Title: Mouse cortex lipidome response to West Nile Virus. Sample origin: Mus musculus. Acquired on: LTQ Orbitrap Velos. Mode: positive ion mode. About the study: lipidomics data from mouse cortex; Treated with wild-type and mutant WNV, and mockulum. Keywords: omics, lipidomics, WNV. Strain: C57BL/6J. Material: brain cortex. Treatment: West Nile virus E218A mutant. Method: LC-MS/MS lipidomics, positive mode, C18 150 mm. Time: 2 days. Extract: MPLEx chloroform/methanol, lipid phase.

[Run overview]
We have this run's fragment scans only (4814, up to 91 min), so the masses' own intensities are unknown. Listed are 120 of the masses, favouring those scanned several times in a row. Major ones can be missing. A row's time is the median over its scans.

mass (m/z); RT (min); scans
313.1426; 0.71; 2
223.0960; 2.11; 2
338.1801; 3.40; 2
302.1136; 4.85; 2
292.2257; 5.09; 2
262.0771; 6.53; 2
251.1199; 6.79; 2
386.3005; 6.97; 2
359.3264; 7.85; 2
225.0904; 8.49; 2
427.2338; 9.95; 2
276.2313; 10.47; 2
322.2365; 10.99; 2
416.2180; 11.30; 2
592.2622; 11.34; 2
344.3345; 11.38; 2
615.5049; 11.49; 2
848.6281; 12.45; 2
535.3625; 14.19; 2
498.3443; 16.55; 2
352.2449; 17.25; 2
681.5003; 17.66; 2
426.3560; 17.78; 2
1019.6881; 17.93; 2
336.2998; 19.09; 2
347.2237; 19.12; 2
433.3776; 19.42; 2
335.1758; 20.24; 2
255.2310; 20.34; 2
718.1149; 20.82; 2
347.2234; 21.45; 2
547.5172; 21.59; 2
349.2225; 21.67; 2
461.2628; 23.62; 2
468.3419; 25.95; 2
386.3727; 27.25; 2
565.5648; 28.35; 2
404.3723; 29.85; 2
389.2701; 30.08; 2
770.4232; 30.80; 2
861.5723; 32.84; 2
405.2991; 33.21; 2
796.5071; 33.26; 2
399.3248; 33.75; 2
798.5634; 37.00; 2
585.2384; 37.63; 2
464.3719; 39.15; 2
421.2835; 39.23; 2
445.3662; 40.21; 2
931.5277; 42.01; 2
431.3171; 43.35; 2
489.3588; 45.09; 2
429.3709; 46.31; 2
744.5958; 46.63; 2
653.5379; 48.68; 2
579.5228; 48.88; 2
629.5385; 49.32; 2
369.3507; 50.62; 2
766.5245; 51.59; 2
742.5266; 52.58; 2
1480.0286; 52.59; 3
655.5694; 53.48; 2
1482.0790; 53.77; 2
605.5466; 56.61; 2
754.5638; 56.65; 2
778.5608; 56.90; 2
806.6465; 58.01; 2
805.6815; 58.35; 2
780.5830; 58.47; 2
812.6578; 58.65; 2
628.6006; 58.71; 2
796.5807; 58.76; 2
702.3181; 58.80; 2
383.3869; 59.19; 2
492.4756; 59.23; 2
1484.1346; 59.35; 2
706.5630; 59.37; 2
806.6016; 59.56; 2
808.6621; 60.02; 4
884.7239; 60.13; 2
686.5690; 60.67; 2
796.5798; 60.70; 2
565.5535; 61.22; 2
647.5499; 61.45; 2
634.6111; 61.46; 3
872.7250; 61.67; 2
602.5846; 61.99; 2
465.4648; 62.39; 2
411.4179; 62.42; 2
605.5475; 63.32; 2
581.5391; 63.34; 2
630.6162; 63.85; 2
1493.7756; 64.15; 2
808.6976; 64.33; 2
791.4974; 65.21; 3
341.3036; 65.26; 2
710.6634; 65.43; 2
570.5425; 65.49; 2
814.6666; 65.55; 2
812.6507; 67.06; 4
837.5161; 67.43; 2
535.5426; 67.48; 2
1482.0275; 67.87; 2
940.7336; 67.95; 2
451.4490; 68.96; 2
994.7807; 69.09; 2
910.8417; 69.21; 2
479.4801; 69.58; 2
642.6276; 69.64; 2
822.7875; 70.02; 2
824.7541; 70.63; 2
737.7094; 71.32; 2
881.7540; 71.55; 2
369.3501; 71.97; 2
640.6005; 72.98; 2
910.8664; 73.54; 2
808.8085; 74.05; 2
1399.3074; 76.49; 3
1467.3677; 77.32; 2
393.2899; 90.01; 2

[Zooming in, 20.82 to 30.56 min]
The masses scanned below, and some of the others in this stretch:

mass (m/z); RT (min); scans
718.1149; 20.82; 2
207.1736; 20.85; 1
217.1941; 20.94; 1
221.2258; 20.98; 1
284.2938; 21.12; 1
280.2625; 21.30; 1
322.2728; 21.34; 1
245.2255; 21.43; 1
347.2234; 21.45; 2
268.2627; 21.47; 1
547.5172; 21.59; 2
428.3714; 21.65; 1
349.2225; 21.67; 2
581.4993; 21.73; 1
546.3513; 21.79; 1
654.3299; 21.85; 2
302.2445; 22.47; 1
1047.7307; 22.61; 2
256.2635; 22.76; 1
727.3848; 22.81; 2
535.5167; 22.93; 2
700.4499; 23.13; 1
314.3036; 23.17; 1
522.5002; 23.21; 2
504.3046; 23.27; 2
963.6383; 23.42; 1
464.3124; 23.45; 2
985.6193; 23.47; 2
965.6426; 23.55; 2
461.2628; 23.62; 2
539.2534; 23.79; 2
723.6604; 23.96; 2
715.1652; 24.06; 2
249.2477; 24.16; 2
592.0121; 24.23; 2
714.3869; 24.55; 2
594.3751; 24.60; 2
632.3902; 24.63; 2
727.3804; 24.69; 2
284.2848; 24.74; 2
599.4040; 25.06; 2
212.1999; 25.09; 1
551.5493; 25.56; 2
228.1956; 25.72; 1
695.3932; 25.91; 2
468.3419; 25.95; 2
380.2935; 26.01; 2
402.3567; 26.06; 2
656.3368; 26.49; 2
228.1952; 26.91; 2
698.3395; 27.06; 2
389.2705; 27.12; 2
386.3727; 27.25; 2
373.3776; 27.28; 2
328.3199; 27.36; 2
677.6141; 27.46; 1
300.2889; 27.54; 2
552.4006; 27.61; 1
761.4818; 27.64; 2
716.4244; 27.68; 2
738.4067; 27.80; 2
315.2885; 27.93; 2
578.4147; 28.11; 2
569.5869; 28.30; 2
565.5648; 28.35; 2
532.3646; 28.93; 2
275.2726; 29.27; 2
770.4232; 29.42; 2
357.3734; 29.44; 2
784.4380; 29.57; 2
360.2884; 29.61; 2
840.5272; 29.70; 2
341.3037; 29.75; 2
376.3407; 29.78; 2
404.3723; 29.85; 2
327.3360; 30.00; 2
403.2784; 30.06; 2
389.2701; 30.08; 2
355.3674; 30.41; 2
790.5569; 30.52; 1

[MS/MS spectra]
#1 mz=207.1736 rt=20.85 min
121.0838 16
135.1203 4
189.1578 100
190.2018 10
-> Best ion formula, uncertain: C14H23O+. Some main peaks are unassigned, so the spectrum may be mixed.

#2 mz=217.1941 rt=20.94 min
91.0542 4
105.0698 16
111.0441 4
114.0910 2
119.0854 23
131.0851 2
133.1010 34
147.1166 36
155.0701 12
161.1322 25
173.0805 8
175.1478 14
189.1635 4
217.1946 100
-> Ion formula C16H25+; adduct and structure open.
Annotated peaks:
- 217.1946: C16H25+ precursor
- 189.1635: C14H21+
- 175.1478: C13H19+
- 161.1322: C12H17+
- 147.1166: C11H15+
- 133.1010: C10H13+
- 131.0851: C10H11+
- 119.0854: C9H11+
- 105.0698: C8H9+
- 91.0542: C7H7+

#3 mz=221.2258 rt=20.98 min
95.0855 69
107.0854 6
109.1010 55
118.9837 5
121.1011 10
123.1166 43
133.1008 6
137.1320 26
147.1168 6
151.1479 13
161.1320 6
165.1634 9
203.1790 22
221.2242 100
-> Precursor loses C4H8 to 165.1634. Candidate ion formulas, none certain: C16H29+ 0.81. Assuming C16H29+: assigned product ions: 165.1634 C12H21+, 151.1479 C11H19+, 137.1320 C10H17+, 123.1166 C9H15+, 121.1011 C9H13+, 109.1010 C8H13+, 107.0854 C8H11+, 95.0855 C7H11+.

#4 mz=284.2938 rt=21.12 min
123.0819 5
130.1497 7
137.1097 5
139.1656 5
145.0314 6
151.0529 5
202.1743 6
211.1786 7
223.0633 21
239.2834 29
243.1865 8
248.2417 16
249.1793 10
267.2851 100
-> Best ion formula, uncertain: C18H38NO+. Some main peaks are unassigned, so the spectrum may be mixed.

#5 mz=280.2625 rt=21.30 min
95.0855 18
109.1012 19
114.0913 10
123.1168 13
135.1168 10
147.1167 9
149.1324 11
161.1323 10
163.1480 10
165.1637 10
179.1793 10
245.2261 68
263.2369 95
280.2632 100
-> Probably FA 18:2 amide, C18H33NO, as [M+H]+.
Annotated peaks:
- 280.2632: C18H34NO+ precursor
- 263.2369: C18H31O+
- 245.2261: C18H29+
- 179.1793: C13H23+
- 165.1637: C12H21+
- 163.1480: C12H19+
- 149.1324: C11H17+
- 147.1167: C11H15+
- 135.1168: C10H15+
- 123.1168: C9H15+
- 114.0913: C6H12NO+
- 109.1012: C8H13+
- 95.0855: C7H11+

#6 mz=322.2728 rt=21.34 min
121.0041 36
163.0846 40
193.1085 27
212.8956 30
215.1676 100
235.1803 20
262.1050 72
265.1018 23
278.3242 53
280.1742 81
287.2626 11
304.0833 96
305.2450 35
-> Best ion formula, uncertain: C20H36NO2+. Some main peaks are unassigned, so the spectrum may be mixed.

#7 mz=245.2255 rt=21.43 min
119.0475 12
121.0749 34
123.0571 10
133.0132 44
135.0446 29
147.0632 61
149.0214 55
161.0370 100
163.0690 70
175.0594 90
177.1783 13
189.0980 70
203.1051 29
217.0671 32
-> Ion formula C18H29+; adduct and structure open. A better scan would help confirm this. Some main peaks are unassigned, so the spectrum may be mixed.

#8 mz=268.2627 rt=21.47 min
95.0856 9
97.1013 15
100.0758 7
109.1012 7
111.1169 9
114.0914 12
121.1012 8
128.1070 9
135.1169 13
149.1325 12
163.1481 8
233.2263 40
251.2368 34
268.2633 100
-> Tentatively the lipid FA 17:1 amide (C17H33NO, [M+H]+).
Annotated peaks:
- 268.2633: C17H34NO+ precursor
- 251.2368: C17H31O+
- 233.2263: C17H29+
- 135.1169: C10H15+
- 128.1070: C7H14NO+
- 121.1012: C9H13+
- 114.0914: C6H12NO+
- 111.1169: C8H15+
- 109.1012: C8H13+
- 100.0758: C5H10NO+
- 97.1013: C7H13+
- 95.0856: C7H11+

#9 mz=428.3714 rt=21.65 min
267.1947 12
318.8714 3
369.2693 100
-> Best ion formula, uncertain: C25H50NO4+. Some main peaks are unassigned, so the spectrum may be mixed.

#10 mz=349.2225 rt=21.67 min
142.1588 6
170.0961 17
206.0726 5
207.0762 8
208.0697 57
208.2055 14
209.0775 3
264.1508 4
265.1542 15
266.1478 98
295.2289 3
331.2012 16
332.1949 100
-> Precursor loses C2H8NO4P to 208.2055. Fragments with one fitting formula: 170.0961 C12H12N+, 142.1588 C9H20N+.

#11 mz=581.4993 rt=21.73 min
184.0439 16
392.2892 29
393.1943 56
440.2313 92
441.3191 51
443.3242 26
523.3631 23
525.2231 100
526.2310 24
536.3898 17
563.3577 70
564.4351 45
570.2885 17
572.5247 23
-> Best ion formula, uncertain: C36H66N2NaO2+. Another ion of the same compound would help confirm this. Some main peaks are unassigned, so the spectrum may be mixed.

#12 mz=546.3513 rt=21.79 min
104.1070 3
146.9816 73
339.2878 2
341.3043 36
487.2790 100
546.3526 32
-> [M+Na]+ of C26H54NO7P. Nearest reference: LPC 18:0; the fit is partial. Branching and the place of the chain on the backbone are not determined.
Annotated peaks:
- 546.3526: C26H54NNaO7P+ precursor
- 487.2790: C23H45NaO7P+
- 341.3043: C21H41O3+
- 146.9816: C2H5NaO4P+
- 104.1070: C5H14NO+

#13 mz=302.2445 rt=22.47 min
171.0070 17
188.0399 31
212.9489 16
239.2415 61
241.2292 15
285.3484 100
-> Ion formula C18H33NNaO+; adduct and structure open. Another ion of the same compound would help confirm this.

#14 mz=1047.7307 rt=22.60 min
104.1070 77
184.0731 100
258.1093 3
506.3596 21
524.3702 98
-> Ion formula C52H109N2O14P2+; adduct and structure open.
Annotated peaks:
- 184.0731: C5H15NO4P+
- 104.1070: C5H14NO+

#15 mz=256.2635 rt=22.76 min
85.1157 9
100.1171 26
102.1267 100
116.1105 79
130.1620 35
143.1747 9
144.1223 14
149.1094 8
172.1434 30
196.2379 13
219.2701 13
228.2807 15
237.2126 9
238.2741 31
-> Best ion formula, uncertain: C16H34NO+. A better scan would help confirm this.

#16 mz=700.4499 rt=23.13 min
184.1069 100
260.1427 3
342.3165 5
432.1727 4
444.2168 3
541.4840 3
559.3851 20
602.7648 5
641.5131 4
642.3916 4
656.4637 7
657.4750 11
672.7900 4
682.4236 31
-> Best ion formula, uncertain: C37H67NO9P+. A better scan would help confirm this.

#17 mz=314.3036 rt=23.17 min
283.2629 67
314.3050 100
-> Ion formula C19H40NO2+; adduct and structure open.
Annotated peaks:
- 314.3050: C19H40NO2+ precursor
- 283.2629: C18H35O2+

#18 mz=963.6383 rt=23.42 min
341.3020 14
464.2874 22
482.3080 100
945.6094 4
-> Ion formula C46H97N2O14P2+; adduct and structure open. Another ion of the same compound would help confirm this.

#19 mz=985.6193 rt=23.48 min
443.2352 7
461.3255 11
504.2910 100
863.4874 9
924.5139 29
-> Ion formula C46H96N2NaO14P2+; adduct and structure open. A better scan would help confirm this.

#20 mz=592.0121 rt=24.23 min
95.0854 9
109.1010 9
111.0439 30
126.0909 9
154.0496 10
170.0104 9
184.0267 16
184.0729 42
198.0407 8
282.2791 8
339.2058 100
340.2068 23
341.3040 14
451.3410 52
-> Fragments with one fitting formula: 109.1010 C8H13+, 95.0854 C7H11+.

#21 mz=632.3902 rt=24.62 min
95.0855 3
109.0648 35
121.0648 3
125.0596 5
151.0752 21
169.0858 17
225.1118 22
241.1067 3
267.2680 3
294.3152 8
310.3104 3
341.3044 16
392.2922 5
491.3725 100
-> Ion formula C32H59NO9P+; adduct and structure open.
Annotated peaks:
- 491.3725: C30H51O5+
- 392.2922: C20H43NO4P+
- 341.3044: C21H41O3+
- 294.3152: C20H40N+
- 225.1118: C12H17O4+
- 169.0858: C9H13O3+
- 151.0752: C9H11O2+
- 125.0596: C7H9O2+
- 109.0648: C7H9O+

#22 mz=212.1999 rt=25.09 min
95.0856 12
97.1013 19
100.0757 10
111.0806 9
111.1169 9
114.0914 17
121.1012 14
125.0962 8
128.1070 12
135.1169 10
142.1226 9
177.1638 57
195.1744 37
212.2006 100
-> Ion formula C13H26NO+; adduct and structure open.
Annotated peaks:
- 212.2006: C13H26NO+ precursor
- 195.1744: C13H23O+
- 177.1638: C13H21+
- 142.1226: C8H16NO+
- 135.1169: C10H15+
- 128.1070: C7H14NO+
- 125.0962: C8H13O+
- 114.0914: C6H12NO+
- 111.1169: C8H15+
- 111.0806: C7H11O+
- 100.0757: C5H10NO+
- 97.1013: C7H13+
- 95.0856: C7H11+

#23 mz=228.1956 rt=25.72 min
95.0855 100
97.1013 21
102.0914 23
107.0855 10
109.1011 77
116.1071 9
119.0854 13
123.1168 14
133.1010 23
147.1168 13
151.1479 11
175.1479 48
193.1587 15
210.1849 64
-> Ion formula C13H26NO2+; adduct and structure open.
Annotated peaks:
- 210.1849: C13H24NO+
- 193.1587: C13H21O+
- 175.1479: C13H19+
- 151.1479: C11H19+
- 147.1168: C11H15+
- 133.1010: C10H13+
- 123.1168: C9H15+
- 119.0854: C9H11+
- 116.1071: C6H14NO+
- 109.1011: C8H13+
- 107.0855: C8H11+
- 102.0914: C5H12NO+
- 97.1013: C7H13+
- 95.0855: C7H11+

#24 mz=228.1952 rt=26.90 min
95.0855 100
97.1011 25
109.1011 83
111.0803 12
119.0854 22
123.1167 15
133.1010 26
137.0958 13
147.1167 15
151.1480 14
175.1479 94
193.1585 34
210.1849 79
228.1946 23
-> Ion formula C13H26NO2+; adduct and structure open. Class: Fatty Acyls.
Annotated peaks:
- 228.1946: C13H26NO2+ precursor
- 210.1849: C13H24NO+
- 193.1585: C13H21O+
- 175.1479: C13H19+
- 151.1480: C11H19+
- 147.1167: C11H15+
- 133.1010: C10H13+
- 123.1167: C9H15+
- 119.0854: C9H11+
- 111.0803: C7H11O+
- 109.1011: C8H13+
- 97.1011: C7H13+
- 95.0855: C7H11+

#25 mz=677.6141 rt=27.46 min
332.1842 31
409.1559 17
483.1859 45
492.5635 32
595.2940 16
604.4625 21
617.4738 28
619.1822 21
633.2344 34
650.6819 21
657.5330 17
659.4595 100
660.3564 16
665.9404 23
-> Ion formula C40H82N2NaO4+; adduct and structure open. Another ion of the same compound would help confirm this.

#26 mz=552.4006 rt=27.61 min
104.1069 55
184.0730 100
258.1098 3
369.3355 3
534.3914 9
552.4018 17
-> LPC 20:0, C28H58NO7P, [M+H]+; lysophosphatidylcholine by its class-specific fragments.
Annotated peaks:
- 552.4018: C28H59NO7P+ precursor
- 534.3914: C28H57NO6P+
- 184.0730: C5H15NO4P+
- 104.1069: C5H14NO+

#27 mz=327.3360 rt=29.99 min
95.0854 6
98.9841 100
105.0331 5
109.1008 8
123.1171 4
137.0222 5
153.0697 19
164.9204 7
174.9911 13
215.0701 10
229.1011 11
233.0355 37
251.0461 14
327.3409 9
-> Fragments with one fitting formula: 109.1008 C8H13+, 95.0854 C7H11+.

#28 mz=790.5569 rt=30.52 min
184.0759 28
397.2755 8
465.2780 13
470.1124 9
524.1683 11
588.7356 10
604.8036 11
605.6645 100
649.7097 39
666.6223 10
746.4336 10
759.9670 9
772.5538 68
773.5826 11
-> Best ion formula, uncertain: C42H81NO10P+.

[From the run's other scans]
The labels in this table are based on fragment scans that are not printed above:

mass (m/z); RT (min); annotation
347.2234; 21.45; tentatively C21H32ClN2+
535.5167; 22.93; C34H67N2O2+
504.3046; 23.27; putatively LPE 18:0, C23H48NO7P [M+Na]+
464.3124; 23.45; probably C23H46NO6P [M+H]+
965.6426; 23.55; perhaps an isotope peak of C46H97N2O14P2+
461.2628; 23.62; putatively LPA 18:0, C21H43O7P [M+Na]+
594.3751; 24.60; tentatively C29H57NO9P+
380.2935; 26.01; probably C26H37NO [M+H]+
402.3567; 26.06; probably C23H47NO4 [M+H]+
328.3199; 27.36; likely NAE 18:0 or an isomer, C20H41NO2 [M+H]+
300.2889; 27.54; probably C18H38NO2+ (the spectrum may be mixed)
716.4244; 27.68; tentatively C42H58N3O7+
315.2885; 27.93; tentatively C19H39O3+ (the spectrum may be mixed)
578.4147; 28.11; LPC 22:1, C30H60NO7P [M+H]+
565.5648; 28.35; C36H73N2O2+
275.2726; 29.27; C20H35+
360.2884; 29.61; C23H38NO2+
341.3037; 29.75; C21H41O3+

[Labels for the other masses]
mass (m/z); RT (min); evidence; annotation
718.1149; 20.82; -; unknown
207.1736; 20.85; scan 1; tentatively C14H23O+ (the spectrum may be mixed)
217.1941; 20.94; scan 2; C16H25+
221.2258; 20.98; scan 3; unknown
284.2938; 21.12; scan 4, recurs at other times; tentatively C18H38NO+ (the spectrum may be mixed) (perhaps background, or a peak's tail)
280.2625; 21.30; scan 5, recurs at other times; likely FA 18:2 amide, C18H33NO [M+H]+ (perhaps background, or a peak's tail)
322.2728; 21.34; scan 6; tentatively C20H36NO2+ (the spectrum may be mixed)
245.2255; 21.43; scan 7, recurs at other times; probably C18H29+ (the spectrum may be mixed) (perhaps background, or a peak's tail)
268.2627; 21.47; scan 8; tentatively FA 17:1 amide, C17H33NO [M+H]+, usually a lab contaminant
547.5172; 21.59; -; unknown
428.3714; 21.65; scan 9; tentatively C25H50NO4+ (the spectrum may be mixed)
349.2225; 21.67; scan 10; unknown
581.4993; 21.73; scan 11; tentatively C36H66N2NaO2+ (the spectrum may be mixed)
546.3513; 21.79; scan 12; tentatively LPC 18:0 or an isomer, C26H54NO7P [M+Na]+
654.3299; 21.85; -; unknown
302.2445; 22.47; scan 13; probably C18H33NNaO+
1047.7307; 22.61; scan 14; C52H109N2O14P2+
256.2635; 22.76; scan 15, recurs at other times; tentatively C16H34NO+ (perhaps background, or a peak's tail)
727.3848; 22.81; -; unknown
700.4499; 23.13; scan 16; tentatively C37H67NO9P+
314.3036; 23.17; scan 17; C19H40NO2+
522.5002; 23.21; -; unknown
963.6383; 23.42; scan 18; probably C46H97N2O14P2+
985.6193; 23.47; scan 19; probably C46H96N2NaO14P2+
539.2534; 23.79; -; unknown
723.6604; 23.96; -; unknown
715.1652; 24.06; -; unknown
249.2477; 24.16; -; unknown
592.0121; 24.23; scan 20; unknown
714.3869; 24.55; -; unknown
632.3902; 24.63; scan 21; C32H59NO9P+
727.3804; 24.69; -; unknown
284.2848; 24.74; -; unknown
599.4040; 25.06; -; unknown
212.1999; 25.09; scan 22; C13H26NO+
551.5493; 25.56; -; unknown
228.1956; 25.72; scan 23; C13H26NO2+
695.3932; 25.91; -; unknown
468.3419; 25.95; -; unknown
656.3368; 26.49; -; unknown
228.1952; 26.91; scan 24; C13H26NO2+
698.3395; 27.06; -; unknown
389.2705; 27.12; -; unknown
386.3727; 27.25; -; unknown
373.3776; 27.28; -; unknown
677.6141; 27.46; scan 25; probably C40H82N2NaO4+
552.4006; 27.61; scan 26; LPC 20:0, C28H58NO7P [M+H]+
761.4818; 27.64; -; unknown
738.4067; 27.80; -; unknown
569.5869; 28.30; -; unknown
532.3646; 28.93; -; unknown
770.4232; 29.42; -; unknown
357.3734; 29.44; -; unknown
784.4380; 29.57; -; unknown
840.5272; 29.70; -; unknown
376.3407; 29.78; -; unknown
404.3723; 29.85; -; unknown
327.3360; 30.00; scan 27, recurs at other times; unknown (perhaps background, or a peak's tail)
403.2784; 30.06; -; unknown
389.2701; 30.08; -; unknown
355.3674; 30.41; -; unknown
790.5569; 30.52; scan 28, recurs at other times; tentatively C42H81NO10P+ (perhaps background, or a peak's tail)